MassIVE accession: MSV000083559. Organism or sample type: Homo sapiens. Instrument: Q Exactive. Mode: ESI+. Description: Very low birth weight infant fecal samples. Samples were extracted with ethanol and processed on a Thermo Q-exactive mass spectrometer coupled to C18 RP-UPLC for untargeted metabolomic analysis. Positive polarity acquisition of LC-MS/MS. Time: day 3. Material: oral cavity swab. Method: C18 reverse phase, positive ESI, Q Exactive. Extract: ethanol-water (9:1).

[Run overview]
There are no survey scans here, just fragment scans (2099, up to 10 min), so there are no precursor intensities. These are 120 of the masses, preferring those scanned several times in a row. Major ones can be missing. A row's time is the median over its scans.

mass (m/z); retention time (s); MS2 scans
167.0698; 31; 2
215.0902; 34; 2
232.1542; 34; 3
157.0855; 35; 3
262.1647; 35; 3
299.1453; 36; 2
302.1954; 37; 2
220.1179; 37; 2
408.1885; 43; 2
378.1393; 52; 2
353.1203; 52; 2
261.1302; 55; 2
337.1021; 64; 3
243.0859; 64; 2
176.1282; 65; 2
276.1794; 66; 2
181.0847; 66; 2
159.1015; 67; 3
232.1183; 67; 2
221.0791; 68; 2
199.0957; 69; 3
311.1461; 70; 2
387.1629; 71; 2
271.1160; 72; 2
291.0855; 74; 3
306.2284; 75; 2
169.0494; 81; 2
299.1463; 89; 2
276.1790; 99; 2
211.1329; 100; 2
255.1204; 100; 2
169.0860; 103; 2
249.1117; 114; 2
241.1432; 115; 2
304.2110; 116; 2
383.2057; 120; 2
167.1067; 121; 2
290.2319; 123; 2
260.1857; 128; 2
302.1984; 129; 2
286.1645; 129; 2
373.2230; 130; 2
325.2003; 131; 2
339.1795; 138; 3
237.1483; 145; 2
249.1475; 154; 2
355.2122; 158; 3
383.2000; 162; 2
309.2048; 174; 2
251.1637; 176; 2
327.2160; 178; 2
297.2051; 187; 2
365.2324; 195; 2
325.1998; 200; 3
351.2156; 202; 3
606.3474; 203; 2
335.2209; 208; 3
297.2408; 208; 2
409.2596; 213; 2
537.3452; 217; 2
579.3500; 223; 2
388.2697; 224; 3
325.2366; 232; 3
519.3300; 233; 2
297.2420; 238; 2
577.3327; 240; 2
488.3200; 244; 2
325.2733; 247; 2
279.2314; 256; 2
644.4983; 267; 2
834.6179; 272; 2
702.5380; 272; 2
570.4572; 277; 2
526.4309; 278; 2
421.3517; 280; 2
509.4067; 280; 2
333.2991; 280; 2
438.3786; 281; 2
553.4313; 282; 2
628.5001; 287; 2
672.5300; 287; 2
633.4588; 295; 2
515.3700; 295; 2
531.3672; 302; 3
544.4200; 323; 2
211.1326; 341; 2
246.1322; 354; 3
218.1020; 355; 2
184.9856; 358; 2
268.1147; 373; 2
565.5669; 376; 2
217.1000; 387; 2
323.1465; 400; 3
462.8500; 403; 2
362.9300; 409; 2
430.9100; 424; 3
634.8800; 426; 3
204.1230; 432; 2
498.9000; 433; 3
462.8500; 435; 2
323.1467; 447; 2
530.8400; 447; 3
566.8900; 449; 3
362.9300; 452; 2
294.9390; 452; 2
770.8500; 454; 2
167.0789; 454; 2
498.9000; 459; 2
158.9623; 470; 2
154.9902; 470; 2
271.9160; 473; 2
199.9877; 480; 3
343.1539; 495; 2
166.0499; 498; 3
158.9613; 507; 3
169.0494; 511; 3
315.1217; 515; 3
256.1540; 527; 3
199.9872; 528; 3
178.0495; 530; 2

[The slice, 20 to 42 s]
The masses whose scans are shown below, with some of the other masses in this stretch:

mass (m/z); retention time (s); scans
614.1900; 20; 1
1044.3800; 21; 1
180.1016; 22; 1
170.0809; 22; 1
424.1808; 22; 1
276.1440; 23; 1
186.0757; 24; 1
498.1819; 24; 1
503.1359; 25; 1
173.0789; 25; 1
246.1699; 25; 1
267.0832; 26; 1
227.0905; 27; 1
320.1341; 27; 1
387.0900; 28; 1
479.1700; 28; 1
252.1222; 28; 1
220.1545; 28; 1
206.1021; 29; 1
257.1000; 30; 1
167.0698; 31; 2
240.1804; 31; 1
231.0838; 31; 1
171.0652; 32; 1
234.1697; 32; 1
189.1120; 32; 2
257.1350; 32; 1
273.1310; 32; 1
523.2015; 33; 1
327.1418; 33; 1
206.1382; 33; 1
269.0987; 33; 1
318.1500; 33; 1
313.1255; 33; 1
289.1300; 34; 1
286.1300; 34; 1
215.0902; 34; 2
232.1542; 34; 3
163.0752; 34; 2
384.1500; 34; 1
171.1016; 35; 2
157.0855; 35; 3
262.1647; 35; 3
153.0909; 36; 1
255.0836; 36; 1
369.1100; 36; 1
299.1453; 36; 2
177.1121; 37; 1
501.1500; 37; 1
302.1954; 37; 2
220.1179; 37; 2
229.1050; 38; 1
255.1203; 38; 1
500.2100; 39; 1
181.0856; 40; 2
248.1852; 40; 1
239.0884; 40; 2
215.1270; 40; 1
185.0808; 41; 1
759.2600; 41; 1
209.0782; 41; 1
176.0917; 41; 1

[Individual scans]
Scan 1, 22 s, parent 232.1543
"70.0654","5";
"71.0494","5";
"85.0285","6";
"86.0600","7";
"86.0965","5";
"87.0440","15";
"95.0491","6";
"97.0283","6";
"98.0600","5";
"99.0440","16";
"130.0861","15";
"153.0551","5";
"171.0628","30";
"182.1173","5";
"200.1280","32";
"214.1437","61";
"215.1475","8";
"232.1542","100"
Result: Losses from the precursor: H2O to 214.1437, CH4O to 200.1280. Fragments: 214.1437 C11H20NO3+, 200.1280 C10H18NO3+. Tentative composition C11H22NO4+.

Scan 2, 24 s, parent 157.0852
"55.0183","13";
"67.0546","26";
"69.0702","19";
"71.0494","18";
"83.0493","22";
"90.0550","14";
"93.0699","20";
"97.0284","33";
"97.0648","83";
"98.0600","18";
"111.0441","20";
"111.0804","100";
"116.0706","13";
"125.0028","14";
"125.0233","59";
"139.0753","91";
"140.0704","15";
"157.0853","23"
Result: Fragment formulas: 139.0753 C8H11O2+, 111.0804 C7H11O+, 97.0648 C6H9O+, 97.0284 C5H5O2+. Formula only (level 4): ion C8H13O3+; adduct uncertain.

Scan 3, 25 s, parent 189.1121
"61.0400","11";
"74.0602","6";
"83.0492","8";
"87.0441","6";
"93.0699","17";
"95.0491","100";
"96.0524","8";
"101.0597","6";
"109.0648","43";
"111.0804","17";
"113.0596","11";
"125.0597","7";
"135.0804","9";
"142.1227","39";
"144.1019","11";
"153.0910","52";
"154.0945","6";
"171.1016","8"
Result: Fragment formulas: 111.0804 C7H11O+, 109.0648 C7H9O+, 95.0491 C6H7O+. Ion C9H17O4+, likely [M+H]+ of C9H16O4; structure open.

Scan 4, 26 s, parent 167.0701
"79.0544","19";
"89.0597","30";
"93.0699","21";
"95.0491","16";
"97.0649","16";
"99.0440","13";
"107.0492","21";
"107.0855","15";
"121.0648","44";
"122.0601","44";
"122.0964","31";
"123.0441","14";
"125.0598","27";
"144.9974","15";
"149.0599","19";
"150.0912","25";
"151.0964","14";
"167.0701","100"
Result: Losses from the precursor: C2H2O to 125.0598, CH2O2 to 121.0648, C2H4O2 to 107.0492, C2H2O3 to 93.0699. Fragment formulas: 125.0598 C7H9O2+, 121.0648 C8H9O+. Ion formula C9H11O3+; adduct and structure open.

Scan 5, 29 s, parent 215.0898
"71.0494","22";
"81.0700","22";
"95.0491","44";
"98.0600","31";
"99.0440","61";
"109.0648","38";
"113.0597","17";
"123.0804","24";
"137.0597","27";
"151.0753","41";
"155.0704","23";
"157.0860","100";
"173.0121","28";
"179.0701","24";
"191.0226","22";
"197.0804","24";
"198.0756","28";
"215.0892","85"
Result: Losses from the precursor: H2O to 197.0804, 2 H2O to 179.0701, CH2O2 + H2O to 151.0753. By mass alone: 81.0700 C6H9+.

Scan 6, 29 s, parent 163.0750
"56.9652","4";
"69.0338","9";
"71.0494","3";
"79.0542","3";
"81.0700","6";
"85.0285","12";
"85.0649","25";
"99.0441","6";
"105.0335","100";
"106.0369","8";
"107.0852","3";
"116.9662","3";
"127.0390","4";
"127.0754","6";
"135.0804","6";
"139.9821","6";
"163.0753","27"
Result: Peaks explained: 105.0335 C7H5O+, 85.0285 C4H5O2+, 81.0700 C6H9+, 69.0338 C4H5O+. Ion formula C10H11O2+; adduct and structure open.

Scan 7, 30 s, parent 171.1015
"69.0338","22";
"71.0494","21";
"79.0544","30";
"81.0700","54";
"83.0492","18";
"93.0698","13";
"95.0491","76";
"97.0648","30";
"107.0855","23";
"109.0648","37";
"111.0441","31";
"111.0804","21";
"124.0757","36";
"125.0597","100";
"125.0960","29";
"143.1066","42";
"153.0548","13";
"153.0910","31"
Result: Comes out with scan 3, and together they fit one molecule, C9H16O4, as [M+H]+ there and [M+H-H2O]+ here. That would make the ion C9H15O3+.

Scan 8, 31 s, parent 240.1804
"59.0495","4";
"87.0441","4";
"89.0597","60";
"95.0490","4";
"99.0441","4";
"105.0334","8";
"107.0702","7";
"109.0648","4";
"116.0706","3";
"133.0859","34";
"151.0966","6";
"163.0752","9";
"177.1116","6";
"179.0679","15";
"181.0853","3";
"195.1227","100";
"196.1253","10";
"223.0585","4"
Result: Losses from the precursor: C2H7N to 195.1227. Fragment formulas: 195.1227 C8H19O5+, 107.0702 C4H11O3+, 89.0597 C4H9O2+. Likely 3,6,9,12-Tetraoxatetradecan-1-ol, CCOCCOCCOCCOCCO (C10H22O5, [M+NH4]+). Class: Organooxygen compounds.
Structure candidates for C10H22O5 [M+NH4]+, most likely first: 70% 3,6,9,12-Tetraoxatetradecan-1-ol, CCOCCOCCOCCOCCO | 30% something else

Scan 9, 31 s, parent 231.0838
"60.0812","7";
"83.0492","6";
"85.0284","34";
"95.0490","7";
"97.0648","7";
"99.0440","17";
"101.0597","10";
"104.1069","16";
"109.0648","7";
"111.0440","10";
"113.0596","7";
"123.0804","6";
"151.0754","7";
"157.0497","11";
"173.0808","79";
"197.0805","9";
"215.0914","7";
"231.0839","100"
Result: Ion C8H16NaO6+, likely [M+Na]+ of C8H16O6; structure open. A better scan would help confirm this.

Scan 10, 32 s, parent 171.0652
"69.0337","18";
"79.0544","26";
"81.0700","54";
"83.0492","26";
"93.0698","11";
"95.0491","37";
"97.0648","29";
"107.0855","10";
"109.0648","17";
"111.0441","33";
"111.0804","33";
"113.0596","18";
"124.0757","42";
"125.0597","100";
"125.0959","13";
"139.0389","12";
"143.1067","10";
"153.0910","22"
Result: Losses from the precursor: CH4O to 139.0389, CH2O2 to 125.0597, C2H4O2 to 111.0441, C2H2O3 to 97.0648. Peaks explained: 125.0597 C7H9O2+, 95.0491 C6H7O+, 81.0700 C6H9+. Ion C8H11O4+, likely [M+H]+ of C8H10O4; structure open.

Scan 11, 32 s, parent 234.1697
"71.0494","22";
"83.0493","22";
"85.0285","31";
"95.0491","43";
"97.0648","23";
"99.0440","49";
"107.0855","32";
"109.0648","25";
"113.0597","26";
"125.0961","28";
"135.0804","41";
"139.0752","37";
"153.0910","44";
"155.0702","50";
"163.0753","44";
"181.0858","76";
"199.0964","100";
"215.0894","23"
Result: Ion C11H24NO4+, likely [M+NH4]+ of C11H20O4; structure open. A better scan would help confirm this.

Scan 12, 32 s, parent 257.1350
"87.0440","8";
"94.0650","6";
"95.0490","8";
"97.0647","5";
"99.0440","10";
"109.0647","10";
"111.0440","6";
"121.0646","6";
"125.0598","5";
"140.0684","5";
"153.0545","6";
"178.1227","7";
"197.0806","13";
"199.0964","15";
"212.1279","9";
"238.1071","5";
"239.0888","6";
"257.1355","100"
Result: By mass alone: 94.0650 C6H8N+, 87.0440 C4H7O2+.

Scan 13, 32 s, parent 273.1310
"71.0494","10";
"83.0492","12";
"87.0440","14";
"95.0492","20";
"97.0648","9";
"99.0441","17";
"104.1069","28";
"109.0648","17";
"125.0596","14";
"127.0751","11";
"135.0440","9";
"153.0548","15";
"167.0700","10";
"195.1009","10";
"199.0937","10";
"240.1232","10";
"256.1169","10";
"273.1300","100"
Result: Losses from the precursor: C6H10O4 to 127.0751. By mass alone: 104.1069 C5H14NO+, 87.0440 C4H7O2+.

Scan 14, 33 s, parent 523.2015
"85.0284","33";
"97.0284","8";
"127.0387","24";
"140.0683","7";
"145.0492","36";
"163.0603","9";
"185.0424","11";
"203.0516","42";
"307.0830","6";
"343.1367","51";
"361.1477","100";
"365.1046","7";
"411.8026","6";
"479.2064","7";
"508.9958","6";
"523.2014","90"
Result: Losses from the precursor: C6H10O5 to 361.1477, C6H12O6 to 343.1367. By mass alone: 85.0284 C4H5O2+.

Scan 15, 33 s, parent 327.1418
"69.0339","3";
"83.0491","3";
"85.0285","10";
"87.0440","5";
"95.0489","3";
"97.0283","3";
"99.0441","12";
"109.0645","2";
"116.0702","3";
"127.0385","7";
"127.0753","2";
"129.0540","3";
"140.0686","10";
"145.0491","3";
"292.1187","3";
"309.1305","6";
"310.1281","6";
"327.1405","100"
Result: Losses from the precursor: H2O to 309.1305. By mass alone: 116.0702 C5H10NO2+, 87.0440 C4H7O2+, 85.0285 C4H5O2+.

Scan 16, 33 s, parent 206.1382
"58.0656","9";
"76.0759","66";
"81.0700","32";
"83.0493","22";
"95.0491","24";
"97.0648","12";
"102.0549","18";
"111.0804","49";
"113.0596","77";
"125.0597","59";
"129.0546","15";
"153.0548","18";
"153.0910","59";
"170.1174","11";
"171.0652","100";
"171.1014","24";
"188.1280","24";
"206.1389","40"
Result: Comes out with scan 3, and together they fit one molecule, C9H16O4, as [M+H]+ there and [M+NH4]+ here. The ion is then C9H20NO4+.

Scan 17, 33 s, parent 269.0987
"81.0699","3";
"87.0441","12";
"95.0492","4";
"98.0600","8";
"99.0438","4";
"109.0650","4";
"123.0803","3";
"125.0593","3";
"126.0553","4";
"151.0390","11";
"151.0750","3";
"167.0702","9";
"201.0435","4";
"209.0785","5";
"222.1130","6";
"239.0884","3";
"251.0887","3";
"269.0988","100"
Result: Losses from the precursor: H2O to 251.0887, CH2O to 239.0884, C2H4O2 to 209.0785. By mass alone: 87.0441 C4H7O2+, 81.0699 C6H9+.

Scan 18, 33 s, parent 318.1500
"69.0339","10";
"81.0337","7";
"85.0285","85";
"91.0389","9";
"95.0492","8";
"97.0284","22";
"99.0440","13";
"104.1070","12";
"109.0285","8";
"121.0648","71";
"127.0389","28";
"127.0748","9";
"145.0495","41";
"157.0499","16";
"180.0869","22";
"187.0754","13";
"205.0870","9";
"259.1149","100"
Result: By mass alone: 104.1070 C5H14NO+, 91.0389 C3H7O3+, 85.0285 C4H5O2+.

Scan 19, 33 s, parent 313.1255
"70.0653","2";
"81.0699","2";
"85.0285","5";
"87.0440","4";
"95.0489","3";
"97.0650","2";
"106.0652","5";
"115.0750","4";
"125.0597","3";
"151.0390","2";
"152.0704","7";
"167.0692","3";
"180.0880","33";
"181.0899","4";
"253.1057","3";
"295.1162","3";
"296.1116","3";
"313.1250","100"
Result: Losses from the precursor: H2O to 295.1162, C2H4O2 to 253.1057, C6H10O4 to 167.0692. By mass alone: 106.0652 C7H8N+, 87.0440 C4H7O2+, 85.0285 C4H5O2+, 81.0699 C6H9+, 70.0653 C4H8N+.

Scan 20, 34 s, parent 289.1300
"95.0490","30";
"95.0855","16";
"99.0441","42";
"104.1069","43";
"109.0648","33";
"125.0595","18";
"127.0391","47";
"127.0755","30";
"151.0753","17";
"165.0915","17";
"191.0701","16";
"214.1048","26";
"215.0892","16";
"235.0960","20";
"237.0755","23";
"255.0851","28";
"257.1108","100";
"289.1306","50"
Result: Tentative composition C14H17N4O3+. A better scan would help confirm this.

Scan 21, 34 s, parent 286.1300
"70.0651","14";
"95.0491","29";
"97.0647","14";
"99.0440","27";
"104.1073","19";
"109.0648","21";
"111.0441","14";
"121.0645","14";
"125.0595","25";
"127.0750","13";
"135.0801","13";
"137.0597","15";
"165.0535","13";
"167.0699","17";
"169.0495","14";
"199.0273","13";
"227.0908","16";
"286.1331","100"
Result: Tentative composition C13H20NO6+. A better scan would help confirm this.
Structure candidates for C13H19NO6 [M+H]+, most likely first: 32% 5-hydroxymethyl-2-furoylcarnitine, C[N+](C)(C)CC(CC(=O)[O-])OC(=O)c1ccc(CO)o1 | 4% C=C(C(=C)C(=O)OC(CC(=O)[O-])C[N+](C)(C)C)C(=O)O | 64% something else

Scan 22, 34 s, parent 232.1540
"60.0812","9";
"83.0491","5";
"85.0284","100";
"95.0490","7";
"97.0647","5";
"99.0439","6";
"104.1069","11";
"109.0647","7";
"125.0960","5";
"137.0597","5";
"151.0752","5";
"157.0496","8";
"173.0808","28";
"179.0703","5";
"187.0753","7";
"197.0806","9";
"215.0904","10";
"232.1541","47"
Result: Fragments: 173.0808 C8H13O4+, 109.0647 C7H9O+, 104.1069 C5H14NO+, 95.0490 C6H7O+, 85.0284 C4H5O2+, 60.0812 C3H10N+. Lipid: CAR 4:0 (C11H21NO4, [M+H]+). The spectrum gives chain length, not branching or attachment site.

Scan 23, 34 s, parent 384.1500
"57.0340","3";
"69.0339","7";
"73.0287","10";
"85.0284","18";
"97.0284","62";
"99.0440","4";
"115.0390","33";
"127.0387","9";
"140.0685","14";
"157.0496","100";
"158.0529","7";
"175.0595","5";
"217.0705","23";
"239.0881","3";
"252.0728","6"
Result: Assigned ions: 217.0705 C9H13O6+, 157.0496 C7H9O4+, 115.0390 C5H7O3+, 97.0284 C5H5O2+. Ion C14H26NO11+, likely [M+NH4]+ of C14H22O11; structure open. Class: Organooxygen compounds.

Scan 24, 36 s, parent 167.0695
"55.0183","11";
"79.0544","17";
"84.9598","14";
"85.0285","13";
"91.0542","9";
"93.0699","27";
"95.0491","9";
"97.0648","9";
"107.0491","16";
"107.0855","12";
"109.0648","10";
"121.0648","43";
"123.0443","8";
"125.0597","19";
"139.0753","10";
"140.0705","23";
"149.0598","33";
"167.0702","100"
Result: Assigned ions: 149.0598 C9H9O2+, 125.0597 C7H9O2+, 121.0648 C8H9O+, 93.0699 C7H9+. Ion formula C9H11O3+; adduct and structure open. Possibly formed in the source.

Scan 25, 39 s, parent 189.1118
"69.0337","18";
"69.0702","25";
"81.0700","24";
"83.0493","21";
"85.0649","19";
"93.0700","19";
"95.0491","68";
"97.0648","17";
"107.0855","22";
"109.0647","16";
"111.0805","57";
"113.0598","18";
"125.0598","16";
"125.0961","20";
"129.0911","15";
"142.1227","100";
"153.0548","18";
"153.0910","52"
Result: Losses from the precursor: C2H4O2 to 129.0911. Ion C9H17O4+, likely [M+H]+ of C9H16O4; structure open.

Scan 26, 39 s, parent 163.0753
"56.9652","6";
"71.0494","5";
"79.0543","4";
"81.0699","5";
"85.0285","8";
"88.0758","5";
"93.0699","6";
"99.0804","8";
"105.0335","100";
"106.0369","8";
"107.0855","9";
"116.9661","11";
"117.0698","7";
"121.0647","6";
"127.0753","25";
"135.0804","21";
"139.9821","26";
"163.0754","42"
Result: Fragment formulas: 107.0855 C8H11+, 105.0335 C7H5O+, 85.0285 C4H5O2+. Ion C10H11O2+, likely [M+H]+ of C10H10O2; structure open.
Structure candidates for C10H10O2 [M+H]+, most likely first: 7% Benzoylacetone, CC(=O)CC(=O)c1ccccc1 | 7% Allyl benzoate, C=CCOC(=O)c1ccccc1 | 86% something else

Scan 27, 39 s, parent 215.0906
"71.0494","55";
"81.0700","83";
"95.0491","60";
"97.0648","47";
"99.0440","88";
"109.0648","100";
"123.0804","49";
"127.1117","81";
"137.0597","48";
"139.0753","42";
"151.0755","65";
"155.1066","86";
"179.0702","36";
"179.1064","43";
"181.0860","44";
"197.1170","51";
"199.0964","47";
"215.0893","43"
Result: Losses from the precursor: 2 H2O to 179.0702, CH2O2 + H2O to 151.0755. Ion formula C10H15O5+; adduct and structure open. A better scan would help confirm this.

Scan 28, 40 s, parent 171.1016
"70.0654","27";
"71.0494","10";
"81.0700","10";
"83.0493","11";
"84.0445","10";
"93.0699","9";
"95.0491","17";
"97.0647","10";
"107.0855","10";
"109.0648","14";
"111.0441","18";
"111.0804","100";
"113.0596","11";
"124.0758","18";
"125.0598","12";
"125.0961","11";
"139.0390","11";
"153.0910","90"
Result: This mass peaks at the same time as that of scan 3, and the two masses fit one molecule, C9H16O4, as [M+H]+ there and [M+H-H2O]+ here. Without that clue: Losses from the precursor: C2H6O to 125.0598, C2H4O2 to 111.0804, CH2O2 + H2O to 107.0855. By mass alone: 107.0855 C8H11+, 93.0699 C7H9+, 81.0700 C6H9+.

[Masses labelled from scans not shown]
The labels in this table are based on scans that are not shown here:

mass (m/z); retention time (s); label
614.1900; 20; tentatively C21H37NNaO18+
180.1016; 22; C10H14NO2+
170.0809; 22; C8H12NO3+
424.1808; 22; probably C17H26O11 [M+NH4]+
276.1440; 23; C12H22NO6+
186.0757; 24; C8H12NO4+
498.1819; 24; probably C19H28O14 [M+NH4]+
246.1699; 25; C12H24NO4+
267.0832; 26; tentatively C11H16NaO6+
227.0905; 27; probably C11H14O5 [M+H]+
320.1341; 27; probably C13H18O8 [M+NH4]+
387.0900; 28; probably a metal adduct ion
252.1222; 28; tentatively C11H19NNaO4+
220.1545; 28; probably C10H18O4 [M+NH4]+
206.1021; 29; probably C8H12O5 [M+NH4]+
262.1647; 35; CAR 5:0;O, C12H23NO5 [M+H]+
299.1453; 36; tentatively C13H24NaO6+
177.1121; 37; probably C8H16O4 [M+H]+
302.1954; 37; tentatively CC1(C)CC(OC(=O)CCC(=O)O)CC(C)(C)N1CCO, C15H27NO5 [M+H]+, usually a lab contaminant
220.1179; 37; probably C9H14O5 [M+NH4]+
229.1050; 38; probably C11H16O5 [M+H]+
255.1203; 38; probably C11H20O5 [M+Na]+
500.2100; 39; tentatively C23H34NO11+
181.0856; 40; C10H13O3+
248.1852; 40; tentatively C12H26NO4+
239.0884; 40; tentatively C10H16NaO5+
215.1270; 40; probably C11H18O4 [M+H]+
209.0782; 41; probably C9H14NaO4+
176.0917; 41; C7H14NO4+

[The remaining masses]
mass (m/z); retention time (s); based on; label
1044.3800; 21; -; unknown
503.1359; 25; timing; probably [M+Na]+ of the molecule that gives 498.1819 (C19H28O14)
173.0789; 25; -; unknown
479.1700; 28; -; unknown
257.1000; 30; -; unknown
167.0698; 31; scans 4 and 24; C9H11O3+
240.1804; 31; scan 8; likely 3,6,9,12-Tetraoxatetradecan-1-ol, C10H22O5 [M+NH4]+, usually a lab contaminant
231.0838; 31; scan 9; probably C8H16O6 [M+Na]+
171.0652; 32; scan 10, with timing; probably [M+H-H2O]+ of the molecule that gives 206.1021 (C8H12O5)
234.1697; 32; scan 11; probably C11H20O4 [M+NH4]+
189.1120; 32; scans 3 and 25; probably C9H16O4 [M+H]+
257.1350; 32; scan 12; unknown
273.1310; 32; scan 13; unknown
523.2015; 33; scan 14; unknown
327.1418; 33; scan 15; unknown
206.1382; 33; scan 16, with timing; probably [M+NH4]+ of the molecule that gives 189.1120 (C9H16O4)
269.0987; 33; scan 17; unknown
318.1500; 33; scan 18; unknown
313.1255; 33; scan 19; unknown
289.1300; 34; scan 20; tentatively C14H17N4O3+
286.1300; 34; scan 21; tentatively C13H20NO6+
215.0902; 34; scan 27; probably C10H15O5+
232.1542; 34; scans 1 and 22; CAR 4:0, C11H21NO4 [M+H]+
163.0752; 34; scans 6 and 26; probably C10H10O2 [M+H]+
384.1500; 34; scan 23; probably C14H22O11 [M+NH4]+
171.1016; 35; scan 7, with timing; probably [M+H-H2O]+ of the molecule that gives 189.1120 (C9H16O4)
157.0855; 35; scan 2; C8H13O3+
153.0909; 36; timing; probably [M+H-2H2O]+ of the molecule that gives 189.1120 (C9H16O4)
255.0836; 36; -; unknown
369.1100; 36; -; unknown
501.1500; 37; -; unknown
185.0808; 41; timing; probably [M+H-H2O]+ of the molecule that gives 220.1179 (C9H14O5)
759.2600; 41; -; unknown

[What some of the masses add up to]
- At 24 s, 2 masses probably come from one molecule, C19H28O14: 498.1819 [M+NH4]+ and 503.1359 [M+Na]+.
- At 29 s, 2 masses probably come from one molecule, C8H12O5: 206.1021 [M+NH4]+ and 171.0652 [M+H-H2O]+.
- At 32 s, 4 masses probably come from one molecule, C9H16O4: 189.1120 [M+H]+, 206.1382 [M+NH4]+, 171.1016 [M+H-H2O]+ and 153.0909 [M+H-2H2O]+.
- At 37 s, 2 masses probably come from one molecule, C9H14O5: 220.1179 [M+NH4]+ and 185.0808 [M+H-H2O]+.